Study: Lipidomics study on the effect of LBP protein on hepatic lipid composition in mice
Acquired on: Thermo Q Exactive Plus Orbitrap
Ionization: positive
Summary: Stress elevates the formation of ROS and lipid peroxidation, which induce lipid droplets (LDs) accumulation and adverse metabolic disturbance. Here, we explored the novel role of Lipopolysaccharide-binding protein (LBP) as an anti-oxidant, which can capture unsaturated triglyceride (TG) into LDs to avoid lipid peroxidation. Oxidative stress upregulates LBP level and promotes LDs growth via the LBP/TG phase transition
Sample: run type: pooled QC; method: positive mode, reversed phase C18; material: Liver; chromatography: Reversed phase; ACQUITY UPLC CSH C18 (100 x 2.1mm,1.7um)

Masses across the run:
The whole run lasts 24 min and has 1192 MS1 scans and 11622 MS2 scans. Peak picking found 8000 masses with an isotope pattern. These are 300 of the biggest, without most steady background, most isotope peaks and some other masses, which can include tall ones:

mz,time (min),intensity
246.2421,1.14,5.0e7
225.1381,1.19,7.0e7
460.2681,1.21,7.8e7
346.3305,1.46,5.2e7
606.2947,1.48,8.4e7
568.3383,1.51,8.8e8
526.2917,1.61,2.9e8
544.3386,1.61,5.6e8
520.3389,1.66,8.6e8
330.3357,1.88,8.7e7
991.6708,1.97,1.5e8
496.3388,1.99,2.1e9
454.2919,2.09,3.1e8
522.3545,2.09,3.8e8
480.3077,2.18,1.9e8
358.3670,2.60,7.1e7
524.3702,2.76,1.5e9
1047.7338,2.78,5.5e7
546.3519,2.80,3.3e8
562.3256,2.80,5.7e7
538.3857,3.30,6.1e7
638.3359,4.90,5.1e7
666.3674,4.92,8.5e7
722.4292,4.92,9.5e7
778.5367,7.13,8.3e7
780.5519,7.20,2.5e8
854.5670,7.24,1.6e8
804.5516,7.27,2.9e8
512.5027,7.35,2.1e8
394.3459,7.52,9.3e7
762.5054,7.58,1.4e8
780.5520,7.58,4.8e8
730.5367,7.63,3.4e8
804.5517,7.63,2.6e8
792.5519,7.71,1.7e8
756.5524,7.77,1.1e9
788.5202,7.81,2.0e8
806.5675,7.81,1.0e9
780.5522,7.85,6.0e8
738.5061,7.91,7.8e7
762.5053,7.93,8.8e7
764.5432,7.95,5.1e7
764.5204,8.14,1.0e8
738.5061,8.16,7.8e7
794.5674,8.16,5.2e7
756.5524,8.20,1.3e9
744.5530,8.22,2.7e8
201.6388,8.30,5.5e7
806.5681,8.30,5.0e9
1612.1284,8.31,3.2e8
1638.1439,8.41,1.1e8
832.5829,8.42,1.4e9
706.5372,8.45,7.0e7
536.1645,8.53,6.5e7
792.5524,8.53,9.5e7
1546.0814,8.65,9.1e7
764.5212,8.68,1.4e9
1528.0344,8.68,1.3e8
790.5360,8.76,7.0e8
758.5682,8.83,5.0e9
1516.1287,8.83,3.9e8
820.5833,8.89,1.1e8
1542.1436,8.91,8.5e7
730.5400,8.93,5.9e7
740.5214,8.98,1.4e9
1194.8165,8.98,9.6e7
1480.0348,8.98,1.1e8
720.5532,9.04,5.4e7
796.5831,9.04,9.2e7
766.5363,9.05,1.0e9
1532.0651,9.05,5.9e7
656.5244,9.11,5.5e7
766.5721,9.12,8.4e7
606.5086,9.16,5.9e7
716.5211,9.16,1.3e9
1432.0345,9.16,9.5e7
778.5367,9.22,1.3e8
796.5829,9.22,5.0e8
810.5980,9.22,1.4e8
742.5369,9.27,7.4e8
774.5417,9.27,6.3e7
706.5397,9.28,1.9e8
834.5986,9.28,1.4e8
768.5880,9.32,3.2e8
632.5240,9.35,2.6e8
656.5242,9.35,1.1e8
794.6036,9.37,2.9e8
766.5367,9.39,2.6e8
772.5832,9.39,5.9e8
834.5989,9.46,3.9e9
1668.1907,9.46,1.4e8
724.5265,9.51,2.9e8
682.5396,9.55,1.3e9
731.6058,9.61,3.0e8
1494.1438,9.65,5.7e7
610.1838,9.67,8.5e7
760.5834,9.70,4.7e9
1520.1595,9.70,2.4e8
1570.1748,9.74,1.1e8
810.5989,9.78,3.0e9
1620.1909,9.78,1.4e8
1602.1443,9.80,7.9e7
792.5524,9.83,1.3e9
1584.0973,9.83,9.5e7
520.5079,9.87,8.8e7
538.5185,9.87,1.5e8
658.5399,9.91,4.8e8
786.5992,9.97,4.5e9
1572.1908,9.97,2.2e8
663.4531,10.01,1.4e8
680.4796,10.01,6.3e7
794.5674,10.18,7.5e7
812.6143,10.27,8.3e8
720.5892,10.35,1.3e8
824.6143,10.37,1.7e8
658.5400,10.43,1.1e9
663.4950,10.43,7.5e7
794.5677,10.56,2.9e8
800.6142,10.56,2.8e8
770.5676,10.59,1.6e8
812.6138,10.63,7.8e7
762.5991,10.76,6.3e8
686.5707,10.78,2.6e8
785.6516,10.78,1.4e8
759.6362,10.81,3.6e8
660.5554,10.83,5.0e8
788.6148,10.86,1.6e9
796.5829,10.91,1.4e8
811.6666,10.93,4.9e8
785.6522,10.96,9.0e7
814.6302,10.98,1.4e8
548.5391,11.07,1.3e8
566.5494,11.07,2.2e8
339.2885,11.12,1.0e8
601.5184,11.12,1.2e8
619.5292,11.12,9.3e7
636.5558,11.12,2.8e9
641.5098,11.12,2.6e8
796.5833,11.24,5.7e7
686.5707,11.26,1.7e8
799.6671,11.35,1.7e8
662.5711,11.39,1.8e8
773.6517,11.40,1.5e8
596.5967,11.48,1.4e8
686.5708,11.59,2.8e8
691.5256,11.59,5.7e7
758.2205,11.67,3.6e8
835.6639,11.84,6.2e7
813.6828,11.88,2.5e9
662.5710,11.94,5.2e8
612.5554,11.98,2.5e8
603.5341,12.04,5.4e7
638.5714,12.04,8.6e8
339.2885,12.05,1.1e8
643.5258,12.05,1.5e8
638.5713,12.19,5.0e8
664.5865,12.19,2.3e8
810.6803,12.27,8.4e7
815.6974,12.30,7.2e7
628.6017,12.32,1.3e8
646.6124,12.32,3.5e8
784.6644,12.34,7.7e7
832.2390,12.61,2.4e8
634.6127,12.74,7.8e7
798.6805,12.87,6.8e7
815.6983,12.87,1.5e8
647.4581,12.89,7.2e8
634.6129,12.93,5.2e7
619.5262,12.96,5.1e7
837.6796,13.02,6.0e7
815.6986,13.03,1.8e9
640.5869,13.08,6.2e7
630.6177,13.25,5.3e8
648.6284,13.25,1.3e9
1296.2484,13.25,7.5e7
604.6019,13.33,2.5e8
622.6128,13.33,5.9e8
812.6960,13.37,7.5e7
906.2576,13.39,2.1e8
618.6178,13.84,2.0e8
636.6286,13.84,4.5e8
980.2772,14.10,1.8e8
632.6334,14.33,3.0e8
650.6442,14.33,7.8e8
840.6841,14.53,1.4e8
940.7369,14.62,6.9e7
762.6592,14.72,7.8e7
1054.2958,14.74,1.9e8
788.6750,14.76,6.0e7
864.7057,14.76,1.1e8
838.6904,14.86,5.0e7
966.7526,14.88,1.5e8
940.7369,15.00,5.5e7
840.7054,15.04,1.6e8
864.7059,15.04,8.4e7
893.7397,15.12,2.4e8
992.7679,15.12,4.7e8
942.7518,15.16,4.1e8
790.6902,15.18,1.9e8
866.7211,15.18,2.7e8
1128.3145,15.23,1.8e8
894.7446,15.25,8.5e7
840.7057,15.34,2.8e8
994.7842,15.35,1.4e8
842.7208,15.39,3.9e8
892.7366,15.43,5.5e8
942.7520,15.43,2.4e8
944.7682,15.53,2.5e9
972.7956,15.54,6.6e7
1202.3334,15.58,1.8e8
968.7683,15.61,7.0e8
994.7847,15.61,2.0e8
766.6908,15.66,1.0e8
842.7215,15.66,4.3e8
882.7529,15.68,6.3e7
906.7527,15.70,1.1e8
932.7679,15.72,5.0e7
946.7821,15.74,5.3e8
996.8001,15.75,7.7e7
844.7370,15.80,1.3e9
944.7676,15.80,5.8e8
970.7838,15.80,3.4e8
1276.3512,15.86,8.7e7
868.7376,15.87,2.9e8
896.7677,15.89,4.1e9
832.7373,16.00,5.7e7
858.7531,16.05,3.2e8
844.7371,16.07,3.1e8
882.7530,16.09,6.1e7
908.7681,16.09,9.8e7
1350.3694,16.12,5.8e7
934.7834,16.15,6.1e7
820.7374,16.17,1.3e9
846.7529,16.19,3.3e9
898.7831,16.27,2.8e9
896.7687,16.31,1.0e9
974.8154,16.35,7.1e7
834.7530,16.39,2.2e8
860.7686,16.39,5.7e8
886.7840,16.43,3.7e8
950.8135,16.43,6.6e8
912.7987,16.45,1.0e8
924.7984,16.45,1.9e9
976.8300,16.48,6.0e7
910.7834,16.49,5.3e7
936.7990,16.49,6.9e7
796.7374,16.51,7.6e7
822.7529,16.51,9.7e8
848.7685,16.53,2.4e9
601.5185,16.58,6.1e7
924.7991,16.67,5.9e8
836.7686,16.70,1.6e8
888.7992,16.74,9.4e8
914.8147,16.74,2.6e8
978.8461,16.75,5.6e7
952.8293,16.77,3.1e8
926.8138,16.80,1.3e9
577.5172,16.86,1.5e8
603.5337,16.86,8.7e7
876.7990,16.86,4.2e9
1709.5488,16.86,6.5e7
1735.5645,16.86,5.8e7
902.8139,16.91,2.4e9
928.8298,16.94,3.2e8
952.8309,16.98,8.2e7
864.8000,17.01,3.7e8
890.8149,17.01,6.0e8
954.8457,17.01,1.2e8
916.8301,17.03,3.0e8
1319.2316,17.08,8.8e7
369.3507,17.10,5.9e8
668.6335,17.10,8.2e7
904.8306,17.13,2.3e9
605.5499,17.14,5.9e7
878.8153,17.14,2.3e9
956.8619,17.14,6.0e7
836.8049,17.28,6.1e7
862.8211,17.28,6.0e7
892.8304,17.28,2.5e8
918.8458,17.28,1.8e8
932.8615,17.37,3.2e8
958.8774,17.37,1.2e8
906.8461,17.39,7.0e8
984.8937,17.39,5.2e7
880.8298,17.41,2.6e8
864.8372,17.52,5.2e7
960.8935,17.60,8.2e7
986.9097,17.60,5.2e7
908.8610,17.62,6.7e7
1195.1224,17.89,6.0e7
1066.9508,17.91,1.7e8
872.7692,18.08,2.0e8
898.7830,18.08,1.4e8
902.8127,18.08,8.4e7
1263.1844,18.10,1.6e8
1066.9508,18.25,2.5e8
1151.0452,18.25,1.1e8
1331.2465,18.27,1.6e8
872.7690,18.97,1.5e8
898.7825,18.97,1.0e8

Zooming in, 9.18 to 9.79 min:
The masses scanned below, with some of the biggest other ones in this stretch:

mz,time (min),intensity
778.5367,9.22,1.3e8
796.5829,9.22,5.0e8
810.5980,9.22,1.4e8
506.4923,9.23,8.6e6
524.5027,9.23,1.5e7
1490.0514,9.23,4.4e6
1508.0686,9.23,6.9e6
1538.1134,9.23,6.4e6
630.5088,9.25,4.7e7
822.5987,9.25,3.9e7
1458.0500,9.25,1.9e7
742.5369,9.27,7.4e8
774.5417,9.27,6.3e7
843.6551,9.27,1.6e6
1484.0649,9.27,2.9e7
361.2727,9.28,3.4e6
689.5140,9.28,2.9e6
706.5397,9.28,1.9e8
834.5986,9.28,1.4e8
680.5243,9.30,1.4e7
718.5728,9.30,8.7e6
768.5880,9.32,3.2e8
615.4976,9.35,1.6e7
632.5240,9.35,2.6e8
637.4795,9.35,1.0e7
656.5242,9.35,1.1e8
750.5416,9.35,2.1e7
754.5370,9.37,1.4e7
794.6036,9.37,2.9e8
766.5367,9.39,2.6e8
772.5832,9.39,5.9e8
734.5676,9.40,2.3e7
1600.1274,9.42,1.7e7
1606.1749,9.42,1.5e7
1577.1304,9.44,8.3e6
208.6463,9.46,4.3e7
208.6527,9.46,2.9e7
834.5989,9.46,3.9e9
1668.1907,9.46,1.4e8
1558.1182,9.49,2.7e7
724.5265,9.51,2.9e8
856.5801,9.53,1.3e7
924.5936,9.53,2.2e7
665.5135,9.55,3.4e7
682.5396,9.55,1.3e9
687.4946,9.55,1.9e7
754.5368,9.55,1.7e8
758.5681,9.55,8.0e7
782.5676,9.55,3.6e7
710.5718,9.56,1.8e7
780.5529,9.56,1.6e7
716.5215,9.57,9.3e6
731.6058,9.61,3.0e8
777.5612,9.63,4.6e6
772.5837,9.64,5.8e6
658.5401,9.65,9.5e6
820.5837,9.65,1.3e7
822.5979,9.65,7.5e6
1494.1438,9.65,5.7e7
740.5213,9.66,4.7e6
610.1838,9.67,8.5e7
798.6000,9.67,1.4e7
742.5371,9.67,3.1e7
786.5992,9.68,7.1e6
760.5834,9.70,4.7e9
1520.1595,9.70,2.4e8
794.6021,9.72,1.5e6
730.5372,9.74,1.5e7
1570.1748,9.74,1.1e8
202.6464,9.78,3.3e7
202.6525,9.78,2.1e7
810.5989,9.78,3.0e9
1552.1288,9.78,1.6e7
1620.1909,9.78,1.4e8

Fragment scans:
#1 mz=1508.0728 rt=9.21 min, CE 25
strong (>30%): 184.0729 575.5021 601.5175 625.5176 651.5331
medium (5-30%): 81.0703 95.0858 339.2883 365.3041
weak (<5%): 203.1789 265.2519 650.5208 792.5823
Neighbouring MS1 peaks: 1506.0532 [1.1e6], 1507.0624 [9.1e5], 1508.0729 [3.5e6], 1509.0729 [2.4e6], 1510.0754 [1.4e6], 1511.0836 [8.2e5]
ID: Tentative composition C84H153N2O16P2+. Another ion of the same compound would help confirm this. Much of the strong signal is not assigned to this ion.

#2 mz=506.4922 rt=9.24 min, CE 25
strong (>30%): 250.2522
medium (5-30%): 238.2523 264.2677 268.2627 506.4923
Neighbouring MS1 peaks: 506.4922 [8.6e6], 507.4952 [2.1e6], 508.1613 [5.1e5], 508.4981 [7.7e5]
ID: Ion formula C33H64NO2+; adduct and structure open.

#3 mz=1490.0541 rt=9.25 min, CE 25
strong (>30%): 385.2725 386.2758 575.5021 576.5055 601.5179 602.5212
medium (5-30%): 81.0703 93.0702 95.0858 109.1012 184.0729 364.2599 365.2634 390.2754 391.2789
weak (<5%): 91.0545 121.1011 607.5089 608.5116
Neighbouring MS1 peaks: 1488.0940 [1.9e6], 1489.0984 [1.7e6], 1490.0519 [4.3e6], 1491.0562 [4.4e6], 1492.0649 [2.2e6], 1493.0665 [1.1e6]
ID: By mass alone: 109.1012 C8H13+, 95.0858 C7H11+, 93.0702 C7H9+, 81.0703 C6H9+.

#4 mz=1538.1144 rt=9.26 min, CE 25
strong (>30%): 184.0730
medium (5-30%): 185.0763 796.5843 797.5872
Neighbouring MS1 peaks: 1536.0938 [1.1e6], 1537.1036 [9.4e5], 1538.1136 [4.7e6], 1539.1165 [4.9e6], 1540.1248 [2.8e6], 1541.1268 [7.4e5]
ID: Likely the lipid PC 34:2 (C42H80NO8P, [2M+Na]+). Another ion of the same compound would help confirm this.

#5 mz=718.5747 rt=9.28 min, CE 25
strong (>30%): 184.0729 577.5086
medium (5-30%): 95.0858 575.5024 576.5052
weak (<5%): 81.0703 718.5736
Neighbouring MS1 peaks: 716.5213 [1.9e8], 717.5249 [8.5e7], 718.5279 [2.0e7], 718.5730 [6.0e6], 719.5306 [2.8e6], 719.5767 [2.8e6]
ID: Likely the lipid PC O-32:1 (C40H80NO7P, [M+H]+). A better scan would help confirm this. The spectrum may be mixed.
Assigned peaks: 81.0703 = C6H9+; 95.0858 = C7H11+; 184.0729 = C5H15NO4P+; 575.5024 = C37H67O4+; 577.5086 = C36H67NO4+•; 718.5736 = C40H81NO7P+ (precursor)

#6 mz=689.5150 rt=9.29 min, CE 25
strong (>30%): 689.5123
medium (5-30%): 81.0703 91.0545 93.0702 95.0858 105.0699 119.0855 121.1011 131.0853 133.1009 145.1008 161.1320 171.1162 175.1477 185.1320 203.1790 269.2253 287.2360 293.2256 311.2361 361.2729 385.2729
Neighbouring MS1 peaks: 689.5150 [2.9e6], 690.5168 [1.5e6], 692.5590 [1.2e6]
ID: Tentative composition C45H69O5+.
Assigned peaks: 81.0703 = C6H9+; 91.0545 = C7H7+; 93.0702 = C7H9+; 95.0858 = C7H11+; 105.0699 = C8H9+; 119.0855 = C9H11+; 121.1011 = C9H13+; 131.0853 = C10H11+; 133.1009 = C10H13+; 145.1008 = C11H13+; 161.1320 = C12H17+; 171.1162 = C13H15+; 175.1477 = C13H19+; 185.1320 = C14H17+; 203.1790 = C15H23+; 293.2256 = C22H29+; 361.2729 = C23H37O3+; 385.2729 = C25H37O3+; 689.5123 = C45H69O5+ (precursor)

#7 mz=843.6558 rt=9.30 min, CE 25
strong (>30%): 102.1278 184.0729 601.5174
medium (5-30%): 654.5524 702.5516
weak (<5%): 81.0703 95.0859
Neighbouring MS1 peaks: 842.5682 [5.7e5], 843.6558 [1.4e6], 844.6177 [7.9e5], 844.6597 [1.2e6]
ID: Tentative composition C45H93N2NaO8P+. This spectrum alone may not be enough to confirm it.
Assigned peaks: 81.0703 = C6H9+; 95.0859 = C7H11+; 102.1278 = C6H16N+

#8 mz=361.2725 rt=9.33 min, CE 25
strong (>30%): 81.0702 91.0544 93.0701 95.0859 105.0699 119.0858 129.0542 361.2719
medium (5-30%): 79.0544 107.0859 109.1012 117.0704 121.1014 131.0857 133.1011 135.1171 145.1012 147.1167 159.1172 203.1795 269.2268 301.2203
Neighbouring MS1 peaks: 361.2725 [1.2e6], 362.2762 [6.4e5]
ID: By mass alone: 159.1172 C12H15+, 147.1167 C11H15+, 145.1012 C11H13+, 135.1171 C10H15+, 133.1011 C10H13+, 131.0857 C10H11+, 121.1014 C9H13+, 119.0858 C9H11+, 117.0704 C9H9+, 109.1012 C8H13+, 107.0859 C8H11+, 105.0699 C8H9+, 95.0859 C7H11+, 93.0701 C7H9+, 91.0544 C7H7+, 81.0702 C6H9+, 79.0544 C6H7+. Commonly read as 91.0544 (benzyl or tropylium), though other structures fit.

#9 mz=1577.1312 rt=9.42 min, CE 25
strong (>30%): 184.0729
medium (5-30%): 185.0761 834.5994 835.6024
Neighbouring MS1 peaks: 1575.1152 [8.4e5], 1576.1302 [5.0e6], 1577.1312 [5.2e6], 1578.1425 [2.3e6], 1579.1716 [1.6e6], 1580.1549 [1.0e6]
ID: Likely the lipid PC 36:5 (C44H78NO8P, [2M+NH4]+). Another ion of the same compound would help confirm this.

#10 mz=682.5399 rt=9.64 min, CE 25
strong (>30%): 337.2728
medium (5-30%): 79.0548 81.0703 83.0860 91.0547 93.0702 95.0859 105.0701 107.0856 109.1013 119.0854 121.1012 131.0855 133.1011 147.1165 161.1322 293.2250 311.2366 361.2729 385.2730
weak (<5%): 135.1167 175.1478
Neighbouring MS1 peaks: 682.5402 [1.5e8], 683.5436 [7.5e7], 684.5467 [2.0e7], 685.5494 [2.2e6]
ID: Lipid: DG 40:8 (C43H68O5, [M+NH4]+).
Assigned peaks: 79.0548 = C6H7+; 81.0703 = C6H9+; 83.0860 = C6H11+; 91.0547 = C7H7+; 93.0702 = C7H9+; 95.0859 = C7H11+; 105.0701 = C8H9+; 107.0856 = C8H11+; 109.1013 = C8H13+; 119.0854 = C9H11+; 121.1012 = C9H13+; 131.0855 = C10H11+; 133.1011 = C10H13+; 135.1167 = C10H15+; 147.1165 = C11H15+; 161.1322 = C12H17+; 175.1478 = C13H19+; 311.2366 = C22H31O+; 361.2729 = C23H37O3+; 385.2730 = C25H37O3+

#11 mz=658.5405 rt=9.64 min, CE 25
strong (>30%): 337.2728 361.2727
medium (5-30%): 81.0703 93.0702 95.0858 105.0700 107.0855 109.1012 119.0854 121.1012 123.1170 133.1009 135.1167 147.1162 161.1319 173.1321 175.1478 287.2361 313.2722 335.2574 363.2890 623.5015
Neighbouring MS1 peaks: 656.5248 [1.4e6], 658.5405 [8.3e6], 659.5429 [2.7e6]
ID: The fragments point to diacylglycerol: DG 18:2_20:4, C41H68O5, [M+NH4]+.
Assigned peaks: 81.0703 = C6H9+; 93.0702 = C7H9+; 95.0858 = C7H11+; 105.0700 = C8H9+; 107.0855 = C8H11+; 109.1012 = C8H13+; 119.0854 = C9H11+; 121.1012 = C9H13+; 123.1170 = C9H15+; 133.1009 = C10H13+; 135.1167 = C10H15+; 147.1162 = C11H15+; 161.1319 = C12H17+; 173.1321 = C13H17+; 175.1478 = C13H19+; 335.2574 = C21H35O3+; 363.2890 = C23H39O3+

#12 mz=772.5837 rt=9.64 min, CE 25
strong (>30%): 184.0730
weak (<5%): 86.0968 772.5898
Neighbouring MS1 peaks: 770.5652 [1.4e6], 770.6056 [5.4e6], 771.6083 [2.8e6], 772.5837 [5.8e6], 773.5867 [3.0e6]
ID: Ion formula C43H83NO8P+; adduct and structure open.
Assigned peaks: 86.0968 = C5H12N+; 184.0730 = C5H15NO4P+; 772.5898 = C43H83NO8P+ (precursor)

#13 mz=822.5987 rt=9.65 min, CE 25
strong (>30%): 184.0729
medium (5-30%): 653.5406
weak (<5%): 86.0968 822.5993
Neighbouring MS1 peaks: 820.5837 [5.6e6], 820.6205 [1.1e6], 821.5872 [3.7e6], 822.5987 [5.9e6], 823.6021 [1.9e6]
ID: Ion formula C47H85NO8P+; adduct and structure open.
Assigned peaks: 86.0968 = C5H12N+; 184.0729 = C5H15NO4P+; 822.5993 = C47H85NO8P+ (precursor)

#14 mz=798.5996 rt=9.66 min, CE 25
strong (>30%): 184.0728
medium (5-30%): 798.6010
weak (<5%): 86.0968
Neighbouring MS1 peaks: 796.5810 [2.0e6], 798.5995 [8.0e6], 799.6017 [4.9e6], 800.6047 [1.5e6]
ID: Ion formula C45H85NO8P+; adduct and structure open.
Assigned peaks: 86.0968 = C5H12N+; 184.0728 = C5H15NO4P+; 798.6010 = C45H85NO8P+ (precursor)

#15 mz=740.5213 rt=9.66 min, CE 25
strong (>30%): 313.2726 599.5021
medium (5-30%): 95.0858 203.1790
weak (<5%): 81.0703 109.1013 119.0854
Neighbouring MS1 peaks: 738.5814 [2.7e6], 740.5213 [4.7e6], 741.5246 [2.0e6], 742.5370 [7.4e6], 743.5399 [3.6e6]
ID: Fragments are those of a phosphatidylethanolamine. Mass fits PE 36:4, C41H74NO8P, as [M+H]+.
Assigned peaks: 81.0703 = C6H9+; 95.0858 = C7H11+; 109.1013 = C8H13+; 119.0854 = C9H11+; 203.1790 = C15H23+; 599.5021 = C39H67O4+

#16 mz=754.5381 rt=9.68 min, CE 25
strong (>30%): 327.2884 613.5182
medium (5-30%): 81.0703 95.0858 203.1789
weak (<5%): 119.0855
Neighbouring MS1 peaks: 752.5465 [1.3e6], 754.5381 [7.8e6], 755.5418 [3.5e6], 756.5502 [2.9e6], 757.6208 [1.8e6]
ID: phosphatidylethanolamine; PE 37:4; C42H76NO8P; [M+H]+.
Assigned peaks: 81.0703 = C6H9+; 95.0858 = C7H11+; 119.0855 = C9H11+; 203.1789 = C15H23+; 613.5182 = C40H69O4+

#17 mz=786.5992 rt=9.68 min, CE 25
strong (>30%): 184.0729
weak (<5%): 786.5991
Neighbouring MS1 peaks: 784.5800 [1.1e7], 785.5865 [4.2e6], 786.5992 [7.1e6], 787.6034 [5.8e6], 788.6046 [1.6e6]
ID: Ion formula C44H85NO8P+; adduct and structure open.
Assigned peaks: 184.0729 = C5H15NO4P+; 786.5991 = C44H85NO8P+ (precursor)

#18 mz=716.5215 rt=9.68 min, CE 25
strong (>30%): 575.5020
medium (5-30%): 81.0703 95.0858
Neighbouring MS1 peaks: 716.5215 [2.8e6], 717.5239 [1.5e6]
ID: PE 34:2, C39H74NO8P, [M+H]+; phosphatidylethanolamine by its class-specific fragments.
Assigned peaks: 81.0703 = C6H9+; 95.0858 = C7H11+; 575.5020 = C37H67O4+

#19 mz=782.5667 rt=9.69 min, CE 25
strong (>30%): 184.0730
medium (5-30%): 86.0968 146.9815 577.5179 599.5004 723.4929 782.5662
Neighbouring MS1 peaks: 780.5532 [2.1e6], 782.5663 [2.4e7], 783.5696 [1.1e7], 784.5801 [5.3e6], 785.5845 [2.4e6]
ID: Ion formula C42H82NNaO8P+; adduct and structure open. Likely class: Glycerophospholipids.
Assigned peaks: 86.0968 = C5H12N+; 146.9815 = C2H5NaO4P+; 599.5004 = C37H68NaO4+; 723.4929 = C39H73NaO8P+ (C3H9N lost); 782.5662 = C42H82NNaO8P+ (precursor)

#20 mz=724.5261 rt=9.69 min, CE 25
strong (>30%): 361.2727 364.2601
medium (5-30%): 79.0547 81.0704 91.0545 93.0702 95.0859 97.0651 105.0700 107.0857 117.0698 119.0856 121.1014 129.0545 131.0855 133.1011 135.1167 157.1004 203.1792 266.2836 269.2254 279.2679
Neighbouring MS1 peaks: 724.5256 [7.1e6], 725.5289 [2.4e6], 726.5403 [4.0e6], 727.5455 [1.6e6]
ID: Ion formula C41H75NO7P+; adduct and structure open.
Assigned peaks: 79.0547 = C6H7+; 81.0704 = C6H9+; 91.0545 = C7H7+; 93.0702 = C7H9+; 95.0859 = C7H11+; 97.0651 = C6H9O+; 105.0700 = C8H9+; 107.0857 = C8H11+; 117.0698 = C9H9+; 119.0856 = C9H11+; 121.1014 = C9H13+; 129.0545 = C6H9O3+; 131.0855 = C10H11+; 133.1011 = C10H13+; 135.1167 = C10H15+; 203.1792 = C15H23+; 266.2836 = C18H36N+; 279.2679 = C19H35O+; 361.2727 = C23H37O3+; 364.2601 = C18H39NO4P+

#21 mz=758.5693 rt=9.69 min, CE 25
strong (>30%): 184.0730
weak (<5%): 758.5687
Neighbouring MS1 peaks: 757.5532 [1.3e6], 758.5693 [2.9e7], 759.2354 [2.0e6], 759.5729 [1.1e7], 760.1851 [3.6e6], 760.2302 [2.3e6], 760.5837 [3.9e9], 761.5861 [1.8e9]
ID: [M+H]+ of PC 34:2, C42H80NO8P.
Assigned peaks: 184.0730 = C5H15NO4P+; 758.5687 = C42H81NO8P+ (precursor)

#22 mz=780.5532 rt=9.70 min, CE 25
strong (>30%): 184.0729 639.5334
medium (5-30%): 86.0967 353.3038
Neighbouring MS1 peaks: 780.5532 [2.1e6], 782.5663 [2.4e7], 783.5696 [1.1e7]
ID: Ion formula C44H79NO8P+; adduct and structure open.
Assigned peaks: 86.0967 = C5H12N+; 184.0729 = C5H15NO4P+

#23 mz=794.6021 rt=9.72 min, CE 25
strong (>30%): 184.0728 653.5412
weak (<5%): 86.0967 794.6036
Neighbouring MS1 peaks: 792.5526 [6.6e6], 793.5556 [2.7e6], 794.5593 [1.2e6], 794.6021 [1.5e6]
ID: Level 3: PC O-38:5 | C46H84NO7P | [M+H]+. Sum composition; the individual chains are not resolved.
Assigned peaks: 86.0967 = C5H12N+; 184.0728 = C5H15NO4P+; 794.6036 = C46H85NO7P+ (precursor)

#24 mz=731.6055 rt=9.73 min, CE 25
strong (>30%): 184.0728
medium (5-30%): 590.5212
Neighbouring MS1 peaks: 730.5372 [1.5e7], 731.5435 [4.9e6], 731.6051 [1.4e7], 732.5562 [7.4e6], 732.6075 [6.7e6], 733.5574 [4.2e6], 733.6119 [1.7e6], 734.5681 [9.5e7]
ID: Lipid: SM 36:1;O2 (C41H83N2O6P, [M+H]+). Only the total of carbons and double bonds is known.
Assigned peaks: 184.0728 = C5H15NO4P+

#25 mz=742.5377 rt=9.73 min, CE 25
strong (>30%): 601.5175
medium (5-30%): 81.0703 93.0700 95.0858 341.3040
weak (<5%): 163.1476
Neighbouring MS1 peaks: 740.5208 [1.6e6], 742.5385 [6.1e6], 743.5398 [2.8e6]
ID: [M+H]+ of PE 36:3, C41H76NO8P (rule-based lipid annotation).
Assigned peaks: 81.0703 = C6H9+; 93.0700 = C7H9+; 95.0858 = C7H11+; 163.1476 = C12H19+; 601.5175 = C39H69O4+

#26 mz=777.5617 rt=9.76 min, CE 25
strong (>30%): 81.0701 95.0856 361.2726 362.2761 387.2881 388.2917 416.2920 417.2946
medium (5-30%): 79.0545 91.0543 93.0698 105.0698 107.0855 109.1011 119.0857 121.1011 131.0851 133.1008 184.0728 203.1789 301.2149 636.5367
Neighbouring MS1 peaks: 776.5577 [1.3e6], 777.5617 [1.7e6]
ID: Ion formula C45H79NO7P+; adduct and structure open. What was isolated is the M+1 isotope of that ion.

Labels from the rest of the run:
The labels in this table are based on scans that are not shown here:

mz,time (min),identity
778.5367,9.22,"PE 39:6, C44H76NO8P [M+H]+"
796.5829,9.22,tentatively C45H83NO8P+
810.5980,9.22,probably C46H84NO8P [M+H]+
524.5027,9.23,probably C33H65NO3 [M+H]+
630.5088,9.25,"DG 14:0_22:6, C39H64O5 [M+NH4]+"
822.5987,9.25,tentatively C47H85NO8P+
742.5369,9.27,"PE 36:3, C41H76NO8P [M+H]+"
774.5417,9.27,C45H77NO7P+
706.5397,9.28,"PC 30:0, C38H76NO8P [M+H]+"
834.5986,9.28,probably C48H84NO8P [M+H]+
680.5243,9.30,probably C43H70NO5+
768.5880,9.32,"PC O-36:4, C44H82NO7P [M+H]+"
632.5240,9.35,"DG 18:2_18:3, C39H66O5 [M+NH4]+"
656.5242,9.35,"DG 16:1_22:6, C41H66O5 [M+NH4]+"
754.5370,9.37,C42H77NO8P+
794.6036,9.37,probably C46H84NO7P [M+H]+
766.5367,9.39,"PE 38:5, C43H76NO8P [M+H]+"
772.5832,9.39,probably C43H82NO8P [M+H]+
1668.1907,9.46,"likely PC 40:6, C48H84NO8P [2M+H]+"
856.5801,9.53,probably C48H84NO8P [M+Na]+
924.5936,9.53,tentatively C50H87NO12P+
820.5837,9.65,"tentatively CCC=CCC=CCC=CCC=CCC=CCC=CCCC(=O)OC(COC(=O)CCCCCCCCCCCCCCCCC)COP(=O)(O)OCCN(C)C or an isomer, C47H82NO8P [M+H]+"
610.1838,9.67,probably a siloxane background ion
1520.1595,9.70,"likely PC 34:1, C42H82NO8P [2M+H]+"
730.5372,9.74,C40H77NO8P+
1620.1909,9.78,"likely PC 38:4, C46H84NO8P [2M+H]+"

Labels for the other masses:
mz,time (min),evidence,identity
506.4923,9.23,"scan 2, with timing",probably [M+H-H2O]+ of the molecule that gives 524.5027 (C33H65NO3)
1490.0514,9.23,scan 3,no label
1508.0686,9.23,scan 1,tentatively C84H153N2O16P2+ (the spectrum may be mixed)
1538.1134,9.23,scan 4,"likely PC 34:2, C42H80NO8P [2M+Na]+"
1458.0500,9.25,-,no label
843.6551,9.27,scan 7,tentatively C45H93N2NaO8P+
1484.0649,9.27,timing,probably [2M+H]+ of the molecule that gives 742.5369 (PE 36:3)
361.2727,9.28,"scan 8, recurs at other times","no label (perhaps background, or a peak's tail)"
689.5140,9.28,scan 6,tentatively C45H69O5+
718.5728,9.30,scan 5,"likely PC O-32:1, C40H80NO7P [M+H]+ (the spectrum may be mixed)"
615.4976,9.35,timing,probably [M+H]+ of the molecule that gives 632.5240 (DG 18:2_18:3)
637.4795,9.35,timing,probably [M+Na]+ of the molecule that gives 632.5240 (DG 18:2_18:3)
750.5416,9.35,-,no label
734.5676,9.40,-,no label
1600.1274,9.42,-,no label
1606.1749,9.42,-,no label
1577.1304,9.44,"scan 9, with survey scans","probably an isotope peak of 1576.1270, and not the ion that its scan alone suggests"
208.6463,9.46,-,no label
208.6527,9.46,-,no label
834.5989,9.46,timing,probably [M+H]+ of the molecule that gives 1668.1907 (likely PC 40:6)
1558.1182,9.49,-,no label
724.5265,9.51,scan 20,C41H75NO7P+
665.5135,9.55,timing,probably [M+H]+ of the molecule that gives 682.5396 (DG 40:8)
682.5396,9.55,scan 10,"DG 40:8, C43H68O5 [M+NH4]+"
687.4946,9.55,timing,probably [M+Na]+ of the molecule that gives 682.5396 (DG 40:8)
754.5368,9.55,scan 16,"PE 37:4, C42H76NO8P [M+H]+"
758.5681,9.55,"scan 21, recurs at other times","PC 34:2, C42H80NO8P [M+H]+ (perhaps background, or a peak's tail)"
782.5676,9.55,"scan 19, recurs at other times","C42H82NNaO8P+ (perhaps background, or a peak's tail)"
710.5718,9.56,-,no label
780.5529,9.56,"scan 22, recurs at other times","C44H79NO8P+ (perhaps background, or a peak's tail)"
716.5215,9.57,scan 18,"PE 34:2, C39H74NO8P [M+H]+"
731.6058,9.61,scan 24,"SM 36:1;O2, C41H83N2O6P [M+H]+"
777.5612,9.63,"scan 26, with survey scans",probably an isotope peak of 776.5562
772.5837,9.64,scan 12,C43H83NO8P+
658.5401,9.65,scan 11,"DG 18:2_20:4, C41H68O5 [M+NH4]+"
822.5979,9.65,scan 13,C47H85NO8P+
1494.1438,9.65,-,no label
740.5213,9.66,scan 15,"PE 36:4, C41H74NO8P [M+H]+"
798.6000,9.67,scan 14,C45H85NO8P+
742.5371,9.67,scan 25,"PE 36:3, C41H76NO8P [M+H]+"
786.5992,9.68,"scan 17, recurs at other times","C44H85NO8P+ (perhaps background, or a peak's tail)"
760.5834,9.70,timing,probably [M+H]+ of the molecule that gives 1520.1595 (likely PC 34:1)
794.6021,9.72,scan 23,"PC O-38:5, C46H84NO7P [M+H]+"
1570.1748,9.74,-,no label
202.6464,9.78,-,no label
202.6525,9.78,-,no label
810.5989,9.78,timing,probably [M+H]+ of the molecule that gives 1620.1909 (likely PC 38:4)
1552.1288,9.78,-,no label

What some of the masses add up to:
- At 9.23 min, 2 masses probably come from one molecule, C33H65NO3: 524.5027 [M+H]+ and 506.4923 [M+H-H2O]+.
- At 9.27 min, 2 masses probably come from one molecule, PE 36:3 (C41H76NO8P): 742.5369 [M+H]+ and 1484.0649 [2M+H]+.
- At 9.35 min, 3 masses probably come from one molecule, DG 18:2_18:3 (C39H66O5): 632.5240 [M+NH4]+, 615.4976 [M+H]+ and 637.4795 [M+Na]+.
- At 9.46 min, 2 masses probably come from one molecule, likely PC 40:6 (C48H84NO8P): 1668.1907 [2M+H]+ and 834.5989 [M+H]+.
- At 9.55 min, 3 masses probably come from one molecule, DG 40:8 (C43H68O5): 682.5396 [M+NH4]+, 665.5135 [M+H]+ and 687.4946 [M+Na]+.
- At 9.70 min, 2 masses probably come from one molecule, likely PC 34:1 (C42H82NO8P): 1520.1595 [2M+H]+ and 760.5834 [M+H]+.
- At 9.78 min, 2 masses probably come from one molecule, likely PC 38:4 (C46H84NO8P): 1620.1909 [2M+H]+ and 810.5989 [M+H]+.